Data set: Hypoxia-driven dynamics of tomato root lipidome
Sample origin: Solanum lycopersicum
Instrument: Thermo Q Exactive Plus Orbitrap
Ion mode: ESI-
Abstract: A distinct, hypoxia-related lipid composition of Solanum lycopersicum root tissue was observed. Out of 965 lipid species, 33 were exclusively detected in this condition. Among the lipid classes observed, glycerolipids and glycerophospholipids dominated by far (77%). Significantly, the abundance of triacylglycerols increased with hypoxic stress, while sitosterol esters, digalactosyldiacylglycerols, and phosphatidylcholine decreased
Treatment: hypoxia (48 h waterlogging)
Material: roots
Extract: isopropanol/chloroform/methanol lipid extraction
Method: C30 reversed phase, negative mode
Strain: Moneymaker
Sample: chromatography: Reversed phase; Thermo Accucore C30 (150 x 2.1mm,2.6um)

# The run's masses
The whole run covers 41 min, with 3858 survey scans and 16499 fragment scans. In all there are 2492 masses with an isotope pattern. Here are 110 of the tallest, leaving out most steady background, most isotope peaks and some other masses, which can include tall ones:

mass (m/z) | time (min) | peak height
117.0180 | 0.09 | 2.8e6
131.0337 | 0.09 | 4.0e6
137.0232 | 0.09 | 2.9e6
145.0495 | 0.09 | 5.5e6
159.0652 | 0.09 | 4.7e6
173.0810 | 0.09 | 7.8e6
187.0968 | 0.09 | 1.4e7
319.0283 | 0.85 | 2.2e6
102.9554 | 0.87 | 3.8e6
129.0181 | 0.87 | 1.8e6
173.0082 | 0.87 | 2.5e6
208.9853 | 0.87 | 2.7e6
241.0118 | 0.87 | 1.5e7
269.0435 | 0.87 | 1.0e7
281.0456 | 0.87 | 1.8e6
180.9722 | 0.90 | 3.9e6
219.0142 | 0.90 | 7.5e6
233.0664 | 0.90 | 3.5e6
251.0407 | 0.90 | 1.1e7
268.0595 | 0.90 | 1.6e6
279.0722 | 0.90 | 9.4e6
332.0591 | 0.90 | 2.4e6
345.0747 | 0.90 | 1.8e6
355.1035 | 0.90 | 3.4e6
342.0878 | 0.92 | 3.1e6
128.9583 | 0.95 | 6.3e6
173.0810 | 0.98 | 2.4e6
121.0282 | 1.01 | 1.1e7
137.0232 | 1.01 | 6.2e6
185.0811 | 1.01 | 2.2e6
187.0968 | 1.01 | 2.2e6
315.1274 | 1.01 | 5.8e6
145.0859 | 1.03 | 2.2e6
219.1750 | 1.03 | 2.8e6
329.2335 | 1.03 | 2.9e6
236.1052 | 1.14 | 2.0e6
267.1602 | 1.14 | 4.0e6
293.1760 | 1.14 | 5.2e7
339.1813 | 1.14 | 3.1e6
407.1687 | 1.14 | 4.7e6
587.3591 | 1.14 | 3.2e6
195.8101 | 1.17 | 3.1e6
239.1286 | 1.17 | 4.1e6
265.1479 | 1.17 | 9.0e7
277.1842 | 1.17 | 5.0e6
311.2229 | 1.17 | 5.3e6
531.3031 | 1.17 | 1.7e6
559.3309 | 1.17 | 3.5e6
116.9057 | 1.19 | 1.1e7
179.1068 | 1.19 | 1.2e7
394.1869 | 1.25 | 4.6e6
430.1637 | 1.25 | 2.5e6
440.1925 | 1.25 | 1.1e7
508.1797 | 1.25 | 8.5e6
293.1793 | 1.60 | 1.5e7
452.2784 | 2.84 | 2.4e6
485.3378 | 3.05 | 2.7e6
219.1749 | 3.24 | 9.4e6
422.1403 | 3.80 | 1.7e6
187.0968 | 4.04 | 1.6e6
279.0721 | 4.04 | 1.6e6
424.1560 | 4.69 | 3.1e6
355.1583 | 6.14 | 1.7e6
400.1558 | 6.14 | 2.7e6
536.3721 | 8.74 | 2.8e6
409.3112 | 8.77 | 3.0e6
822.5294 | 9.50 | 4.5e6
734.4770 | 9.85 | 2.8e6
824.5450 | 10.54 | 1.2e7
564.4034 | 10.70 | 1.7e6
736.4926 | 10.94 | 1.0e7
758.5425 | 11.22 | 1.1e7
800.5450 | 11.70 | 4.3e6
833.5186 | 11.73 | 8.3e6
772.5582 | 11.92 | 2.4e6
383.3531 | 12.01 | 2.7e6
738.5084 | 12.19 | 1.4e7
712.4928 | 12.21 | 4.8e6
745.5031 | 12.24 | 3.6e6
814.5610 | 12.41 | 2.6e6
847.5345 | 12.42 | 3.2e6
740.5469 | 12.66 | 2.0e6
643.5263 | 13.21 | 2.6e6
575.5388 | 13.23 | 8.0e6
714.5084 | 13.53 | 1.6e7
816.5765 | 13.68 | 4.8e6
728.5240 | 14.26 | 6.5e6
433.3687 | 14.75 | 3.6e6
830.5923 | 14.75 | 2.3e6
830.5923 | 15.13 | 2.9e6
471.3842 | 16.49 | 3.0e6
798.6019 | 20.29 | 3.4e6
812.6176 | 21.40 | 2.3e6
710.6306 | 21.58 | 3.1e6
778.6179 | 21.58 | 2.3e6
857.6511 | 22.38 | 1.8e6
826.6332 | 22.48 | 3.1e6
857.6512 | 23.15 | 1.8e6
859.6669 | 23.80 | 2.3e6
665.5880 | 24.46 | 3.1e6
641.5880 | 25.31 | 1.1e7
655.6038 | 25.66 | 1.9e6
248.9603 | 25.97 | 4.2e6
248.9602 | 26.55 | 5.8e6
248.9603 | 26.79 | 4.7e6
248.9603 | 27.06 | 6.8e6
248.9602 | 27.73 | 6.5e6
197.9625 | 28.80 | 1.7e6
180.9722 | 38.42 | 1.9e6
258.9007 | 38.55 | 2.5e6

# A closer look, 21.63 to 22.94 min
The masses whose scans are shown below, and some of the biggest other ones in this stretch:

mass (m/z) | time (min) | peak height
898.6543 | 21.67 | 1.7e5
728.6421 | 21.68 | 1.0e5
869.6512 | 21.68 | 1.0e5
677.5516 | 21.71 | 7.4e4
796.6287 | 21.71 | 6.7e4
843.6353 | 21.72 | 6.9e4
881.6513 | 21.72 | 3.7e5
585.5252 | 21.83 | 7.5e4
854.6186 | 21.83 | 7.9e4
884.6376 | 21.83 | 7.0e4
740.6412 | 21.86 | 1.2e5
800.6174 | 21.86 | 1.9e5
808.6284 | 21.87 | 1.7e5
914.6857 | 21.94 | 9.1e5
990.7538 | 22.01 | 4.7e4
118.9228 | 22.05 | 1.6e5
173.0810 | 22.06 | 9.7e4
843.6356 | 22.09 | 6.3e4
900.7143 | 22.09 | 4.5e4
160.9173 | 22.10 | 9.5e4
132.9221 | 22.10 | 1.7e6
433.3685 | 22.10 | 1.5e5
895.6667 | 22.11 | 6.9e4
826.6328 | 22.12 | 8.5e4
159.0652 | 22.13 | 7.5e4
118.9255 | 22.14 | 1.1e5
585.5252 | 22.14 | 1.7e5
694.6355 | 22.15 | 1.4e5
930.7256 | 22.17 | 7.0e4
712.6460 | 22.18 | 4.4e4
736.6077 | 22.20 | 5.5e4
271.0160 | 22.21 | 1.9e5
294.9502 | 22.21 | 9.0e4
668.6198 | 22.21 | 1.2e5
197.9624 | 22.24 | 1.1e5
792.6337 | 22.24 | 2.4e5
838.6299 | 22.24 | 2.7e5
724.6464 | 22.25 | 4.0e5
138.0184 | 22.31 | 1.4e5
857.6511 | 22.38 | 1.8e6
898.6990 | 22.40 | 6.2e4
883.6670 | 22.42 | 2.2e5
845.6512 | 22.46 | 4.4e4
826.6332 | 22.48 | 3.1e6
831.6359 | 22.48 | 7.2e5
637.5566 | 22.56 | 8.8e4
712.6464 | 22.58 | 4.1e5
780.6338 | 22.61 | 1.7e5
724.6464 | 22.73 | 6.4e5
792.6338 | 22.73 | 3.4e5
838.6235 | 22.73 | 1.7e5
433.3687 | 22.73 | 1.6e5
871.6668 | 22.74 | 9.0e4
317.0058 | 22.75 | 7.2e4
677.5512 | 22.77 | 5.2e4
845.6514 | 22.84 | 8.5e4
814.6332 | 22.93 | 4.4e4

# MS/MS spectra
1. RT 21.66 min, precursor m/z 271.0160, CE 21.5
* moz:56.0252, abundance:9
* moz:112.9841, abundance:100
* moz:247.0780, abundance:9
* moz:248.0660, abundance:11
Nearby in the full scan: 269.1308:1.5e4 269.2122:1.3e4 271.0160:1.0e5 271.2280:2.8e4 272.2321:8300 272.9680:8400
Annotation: Reads as inorganic or metal-containing ion. A better scan would help confirm this.

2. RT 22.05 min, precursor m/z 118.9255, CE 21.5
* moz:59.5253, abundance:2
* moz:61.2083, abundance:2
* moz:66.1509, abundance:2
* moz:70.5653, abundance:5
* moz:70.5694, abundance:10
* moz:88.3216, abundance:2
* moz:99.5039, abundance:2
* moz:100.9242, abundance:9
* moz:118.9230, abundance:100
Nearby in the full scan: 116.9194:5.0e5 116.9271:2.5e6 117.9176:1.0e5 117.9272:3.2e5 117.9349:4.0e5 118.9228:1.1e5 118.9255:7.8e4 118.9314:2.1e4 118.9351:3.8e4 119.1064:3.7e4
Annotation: Reads as inorganic or metal-containing ion. A better scan would help confirm this. The spectrum may be mixed.

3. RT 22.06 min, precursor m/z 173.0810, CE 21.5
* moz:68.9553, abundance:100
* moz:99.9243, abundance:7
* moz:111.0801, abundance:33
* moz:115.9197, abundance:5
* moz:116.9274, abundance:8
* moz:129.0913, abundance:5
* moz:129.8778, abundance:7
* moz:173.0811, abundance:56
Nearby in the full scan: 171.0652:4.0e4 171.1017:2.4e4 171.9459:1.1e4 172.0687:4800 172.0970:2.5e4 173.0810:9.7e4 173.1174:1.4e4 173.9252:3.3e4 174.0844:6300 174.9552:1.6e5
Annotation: Reads as inorganic or metal-containing ion. A better scan would help confirm this.

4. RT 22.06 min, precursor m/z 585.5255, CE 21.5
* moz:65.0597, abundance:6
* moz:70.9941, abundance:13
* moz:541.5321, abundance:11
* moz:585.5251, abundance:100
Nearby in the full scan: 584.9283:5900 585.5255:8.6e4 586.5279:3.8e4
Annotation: Ion formula probably C39H69O3-. A better scan would help confirm this.

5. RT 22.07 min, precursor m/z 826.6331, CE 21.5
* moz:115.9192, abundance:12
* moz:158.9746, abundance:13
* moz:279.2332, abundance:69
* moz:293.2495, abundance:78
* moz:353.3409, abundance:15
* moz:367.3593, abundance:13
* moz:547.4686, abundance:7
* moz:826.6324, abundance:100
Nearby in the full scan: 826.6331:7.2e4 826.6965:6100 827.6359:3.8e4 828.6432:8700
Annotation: Composition C47H89NO8P-; not identified further. Likely class: Glycerophospholipids.
Fragment ions: m/z 279.2332 C18H31O2-; m/z 293.2495 C19H33O2-; m/z 826.6324 C47H89NO8P- precursor

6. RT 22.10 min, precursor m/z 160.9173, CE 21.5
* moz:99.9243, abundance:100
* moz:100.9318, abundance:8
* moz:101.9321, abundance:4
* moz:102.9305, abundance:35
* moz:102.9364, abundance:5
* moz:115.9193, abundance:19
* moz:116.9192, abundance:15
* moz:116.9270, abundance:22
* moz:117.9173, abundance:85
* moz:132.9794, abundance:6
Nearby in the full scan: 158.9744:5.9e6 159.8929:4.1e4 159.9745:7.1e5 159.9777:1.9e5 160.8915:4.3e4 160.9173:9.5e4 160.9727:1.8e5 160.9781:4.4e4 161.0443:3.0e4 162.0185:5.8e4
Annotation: Reads as inorganic or metal-containing ion. The spectrum may be mixed.

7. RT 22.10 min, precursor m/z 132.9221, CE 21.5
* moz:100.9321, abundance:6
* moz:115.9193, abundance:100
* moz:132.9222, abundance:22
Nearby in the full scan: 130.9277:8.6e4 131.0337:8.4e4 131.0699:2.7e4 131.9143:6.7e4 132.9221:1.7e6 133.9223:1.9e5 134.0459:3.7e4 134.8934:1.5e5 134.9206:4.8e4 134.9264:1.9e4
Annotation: Reads as inorganic or metal-containing ion. A better scan would help confirm this.

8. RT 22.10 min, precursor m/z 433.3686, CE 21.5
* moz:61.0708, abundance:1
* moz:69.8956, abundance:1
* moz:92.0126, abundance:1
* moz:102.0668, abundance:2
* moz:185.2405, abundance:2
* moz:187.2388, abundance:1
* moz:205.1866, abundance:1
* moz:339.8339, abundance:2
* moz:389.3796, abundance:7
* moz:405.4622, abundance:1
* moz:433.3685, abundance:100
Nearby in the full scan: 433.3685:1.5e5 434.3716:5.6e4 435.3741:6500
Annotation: Ion formula probably C28H49O3-.

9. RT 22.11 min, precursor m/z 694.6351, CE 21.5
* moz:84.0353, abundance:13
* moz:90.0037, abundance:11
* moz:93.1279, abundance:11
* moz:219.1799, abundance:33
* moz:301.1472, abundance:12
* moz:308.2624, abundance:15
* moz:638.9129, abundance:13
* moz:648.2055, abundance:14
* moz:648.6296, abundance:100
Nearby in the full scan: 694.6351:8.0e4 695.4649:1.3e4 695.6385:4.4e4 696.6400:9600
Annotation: Ion formula probably C43H84NO5-.

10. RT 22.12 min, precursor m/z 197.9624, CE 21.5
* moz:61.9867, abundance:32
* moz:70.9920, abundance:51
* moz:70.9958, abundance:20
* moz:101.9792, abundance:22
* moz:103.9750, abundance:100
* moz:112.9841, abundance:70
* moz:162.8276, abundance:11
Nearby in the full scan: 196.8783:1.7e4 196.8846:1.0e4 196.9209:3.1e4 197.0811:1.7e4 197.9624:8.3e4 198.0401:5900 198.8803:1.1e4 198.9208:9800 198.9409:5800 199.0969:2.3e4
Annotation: Reads as inorganic or metal-containing ion.

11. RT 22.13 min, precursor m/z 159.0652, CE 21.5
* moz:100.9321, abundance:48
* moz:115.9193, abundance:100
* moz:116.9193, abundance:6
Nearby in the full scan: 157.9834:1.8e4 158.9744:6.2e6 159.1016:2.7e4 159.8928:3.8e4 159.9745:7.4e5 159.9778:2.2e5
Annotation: Reads as inorganic or metal-containing ion. The spectrum may be mixed.

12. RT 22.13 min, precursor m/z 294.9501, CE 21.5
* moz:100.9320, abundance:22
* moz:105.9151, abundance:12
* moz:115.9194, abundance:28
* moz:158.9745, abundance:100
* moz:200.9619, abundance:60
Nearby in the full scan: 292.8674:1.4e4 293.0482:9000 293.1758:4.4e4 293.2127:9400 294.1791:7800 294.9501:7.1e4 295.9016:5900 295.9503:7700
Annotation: Reads as inorganic or metal-containing ion.

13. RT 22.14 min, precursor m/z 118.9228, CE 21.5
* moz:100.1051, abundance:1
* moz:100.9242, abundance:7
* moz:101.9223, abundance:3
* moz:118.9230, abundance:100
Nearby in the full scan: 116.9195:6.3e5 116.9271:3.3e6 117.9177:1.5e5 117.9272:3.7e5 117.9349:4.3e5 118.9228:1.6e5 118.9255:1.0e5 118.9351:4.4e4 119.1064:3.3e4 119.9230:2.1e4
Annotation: Reads as inorganic or metal-containing ion. A better scan would help confirm this. The spectrum may be mixed.

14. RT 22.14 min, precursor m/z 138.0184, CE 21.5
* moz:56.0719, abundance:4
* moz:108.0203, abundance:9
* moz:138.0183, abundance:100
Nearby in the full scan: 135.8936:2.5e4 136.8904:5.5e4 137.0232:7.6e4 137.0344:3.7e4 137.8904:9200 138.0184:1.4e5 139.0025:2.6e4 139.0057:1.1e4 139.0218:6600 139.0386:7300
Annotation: Reads as inorganic or metal-containing ion. A better scan would help confirm this.

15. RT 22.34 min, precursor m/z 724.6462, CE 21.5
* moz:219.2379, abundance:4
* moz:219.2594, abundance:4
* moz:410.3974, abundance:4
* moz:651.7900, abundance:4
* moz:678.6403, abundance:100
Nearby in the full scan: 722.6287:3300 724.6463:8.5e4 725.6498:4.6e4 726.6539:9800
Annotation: Composition C44H86NO6-; not identified further. Likely class: Sphingolipids.
Fragment ions: m/z 678.6403 C43H84NO4- (loss of CH2O2)

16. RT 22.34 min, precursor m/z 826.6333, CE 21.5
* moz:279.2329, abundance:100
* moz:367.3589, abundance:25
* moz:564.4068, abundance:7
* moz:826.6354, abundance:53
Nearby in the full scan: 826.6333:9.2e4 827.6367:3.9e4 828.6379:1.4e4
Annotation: Likely formula C47H90NO8P ([M-H]-, ion C47H89NO8P-). Likely class: Glycerophospholipids.
Fragment ions: m/z 279.2329 C18H31O2-; m/z 367.3589 C24H47O2-; m/z 826.6354 C47H89NO8P- precursor

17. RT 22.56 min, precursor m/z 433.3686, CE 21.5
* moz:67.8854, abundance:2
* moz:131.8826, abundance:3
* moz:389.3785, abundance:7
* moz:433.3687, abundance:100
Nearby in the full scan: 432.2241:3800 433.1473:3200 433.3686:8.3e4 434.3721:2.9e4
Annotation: Composition C28H49O3-; not identified further.
Fragment ions: m/z 389.3785 C27H49O- (loss of CO2); m/z 433.3687 C28H49O3- precursor

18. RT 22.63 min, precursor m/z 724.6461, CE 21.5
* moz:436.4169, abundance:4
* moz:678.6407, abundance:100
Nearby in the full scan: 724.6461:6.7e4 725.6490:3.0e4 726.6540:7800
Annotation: Composition C44H86NO6-; not identified further. Likely class: Sphingolipids.
Fragment ions: m/z 436.4169 C28H54NO2-; m/z 678.6407 C43H84NO4- (loss of CH2O2)

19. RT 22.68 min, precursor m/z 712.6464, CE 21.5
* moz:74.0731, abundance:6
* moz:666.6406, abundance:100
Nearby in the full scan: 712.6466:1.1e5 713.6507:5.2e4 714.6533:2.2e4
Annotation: Composition C43H86NO6-; not identified further. Likely class: Sphingolipids.
Fragment ions: m/z 666.6406 C42H84NO4- (loss of CH2O2)

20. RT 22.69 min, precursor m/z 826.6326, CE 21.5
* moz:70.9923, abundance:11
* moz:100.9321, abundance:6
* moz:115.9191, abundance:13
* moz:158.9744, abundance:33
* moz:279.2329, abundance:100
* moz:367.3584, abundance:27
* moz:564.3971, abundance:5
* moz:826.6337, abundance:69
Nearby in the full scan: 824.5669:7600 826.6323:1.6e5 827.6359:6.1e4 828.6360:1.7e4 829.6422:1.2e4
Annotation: Composition C47H89NO8P-; not identified further. Likely class: Glycerophospholipids.
Fragment ions: m/z 279.2329 C18H31O2-; m/z 367.3584 C24H47O2-; m/z 826.6337 C47H89NO8P- precursor

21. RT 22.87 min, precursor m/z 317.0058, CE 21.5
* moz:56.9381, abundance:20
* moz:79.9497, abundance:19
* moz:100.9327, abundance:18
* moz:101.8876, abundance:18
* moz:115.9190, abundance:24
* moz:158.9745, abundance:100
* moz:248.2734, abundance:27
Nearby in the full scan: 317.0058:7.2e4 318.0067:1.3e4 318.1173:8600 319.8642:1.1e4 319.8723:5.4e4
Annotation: Reads as inorganic or metal-containing ion.

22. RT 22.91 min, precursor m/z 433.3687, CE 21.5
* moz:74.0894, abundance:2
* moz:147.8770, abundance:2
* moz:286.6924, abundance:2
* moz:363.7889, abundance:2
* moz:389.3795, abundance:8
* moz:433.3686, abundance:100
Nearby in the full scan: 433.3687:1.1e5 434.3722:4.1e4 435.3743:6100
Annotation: Composition C28H49O3-; not identified further.
Fragment ions: m/z 389.3795 C27H49O- (loss of CO2); m/z 433.3686 C28H49O3- precursor

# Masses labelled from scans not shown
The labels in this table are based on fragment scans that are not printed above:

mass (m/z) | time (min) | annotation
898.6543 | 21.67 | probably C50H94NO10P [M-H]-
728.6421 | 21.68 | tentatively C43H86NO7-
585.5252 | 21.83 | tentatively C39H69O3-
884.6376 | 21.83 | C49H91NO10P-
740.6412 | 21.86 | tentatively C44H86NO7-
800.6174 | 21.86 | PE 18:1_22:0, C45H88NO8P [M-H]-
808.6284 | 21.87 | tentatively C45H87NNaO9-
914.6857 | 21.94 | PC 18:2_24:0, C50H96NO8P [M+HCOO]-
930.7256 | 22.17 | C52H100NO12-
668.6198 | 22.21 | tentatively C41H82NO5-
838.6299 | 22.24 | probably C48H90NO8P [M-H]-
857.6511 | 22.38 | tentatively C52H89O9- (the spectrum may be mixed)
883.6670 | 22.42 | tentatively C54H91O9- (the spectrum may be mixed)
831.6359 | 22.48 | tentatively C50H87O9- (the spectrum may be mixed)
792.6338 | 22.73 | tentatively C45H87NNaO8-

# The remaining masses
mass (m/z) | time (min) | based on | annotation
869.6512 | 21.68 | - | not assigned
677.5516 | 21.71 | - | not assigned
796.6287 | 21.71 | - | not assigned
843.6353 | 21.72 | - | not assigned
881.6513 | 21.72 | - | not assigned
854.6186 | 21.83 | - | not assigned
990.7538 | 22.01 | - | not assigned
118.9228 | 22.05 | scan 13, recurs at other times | probably an inorganic or metal-containing ion (perhaps background, or a peak's tail)
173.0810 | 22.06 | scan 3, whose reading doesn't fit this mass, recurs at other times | not assigned (perhaps background, or a peak's tail)
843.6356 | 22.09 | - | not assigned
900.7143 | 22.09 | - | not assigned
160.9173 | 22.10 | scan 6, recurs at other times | probably an inorganic or metal-containing ion (perhaps background, or a peak's tail)
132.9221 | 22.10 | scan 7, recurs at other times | probably an inorganic or metal-containing ion (perhaps background, or a peak's tail)
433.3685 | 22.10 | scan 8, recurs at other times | tentatively C28H49O3- (perhaps background, or a peak's tail)
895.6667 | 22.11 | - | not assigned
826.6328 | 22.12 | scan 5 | C47H89NO8P-
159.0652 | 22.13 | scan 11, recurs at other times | probably an inorganic or metal-containing ion (perhaps background, or a peak's tail)
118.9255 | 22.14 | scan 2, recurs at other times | probably an inorganic or metal-containing ion (perhaps background, or a peak's tail)
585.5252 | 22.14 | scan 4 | tentatively C39H69O3-
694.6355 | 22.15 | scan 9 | tentatively C43H84NO5-
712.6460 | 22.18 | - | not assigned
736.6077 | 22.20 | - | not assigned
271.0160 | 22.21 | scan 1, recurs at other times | probably an inorganic or metal-containing ion (perhaps background, or a peak's tail)
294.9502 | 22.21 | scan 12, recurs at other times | probably an inorganic or metal-containing ion (perhaps background, or a peak's tail)
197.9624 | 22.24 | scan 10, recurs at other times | probably an inorganic or metal-containing ion (perhaps background, or a peak's tail)
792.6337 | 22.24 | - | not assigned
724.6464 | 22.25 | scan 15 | C44H86NO6-
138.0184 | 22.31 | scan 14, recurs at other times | probably an inorganic or metal-containing ion (perhaps background, or a peak's tail)
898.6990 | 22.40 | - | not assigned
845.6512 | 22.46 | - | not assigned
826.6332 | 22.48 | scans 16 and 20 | probably C47H90NO8P [M-H]-
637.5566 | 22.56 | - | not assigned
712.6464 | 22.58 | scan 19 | C43H86NO6-
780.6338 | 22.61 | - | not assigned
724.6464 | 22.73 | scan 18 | C44H86NO6-
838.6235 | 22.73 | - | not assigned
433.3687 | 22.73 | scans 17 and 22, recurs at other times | C28H49O3- (perhaps background, or a peak's tail)
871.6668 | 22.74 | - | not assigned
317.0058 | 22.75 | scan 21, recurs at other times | probably an inorganic or metal-containing ion (perhaps background, or a peak's tail)
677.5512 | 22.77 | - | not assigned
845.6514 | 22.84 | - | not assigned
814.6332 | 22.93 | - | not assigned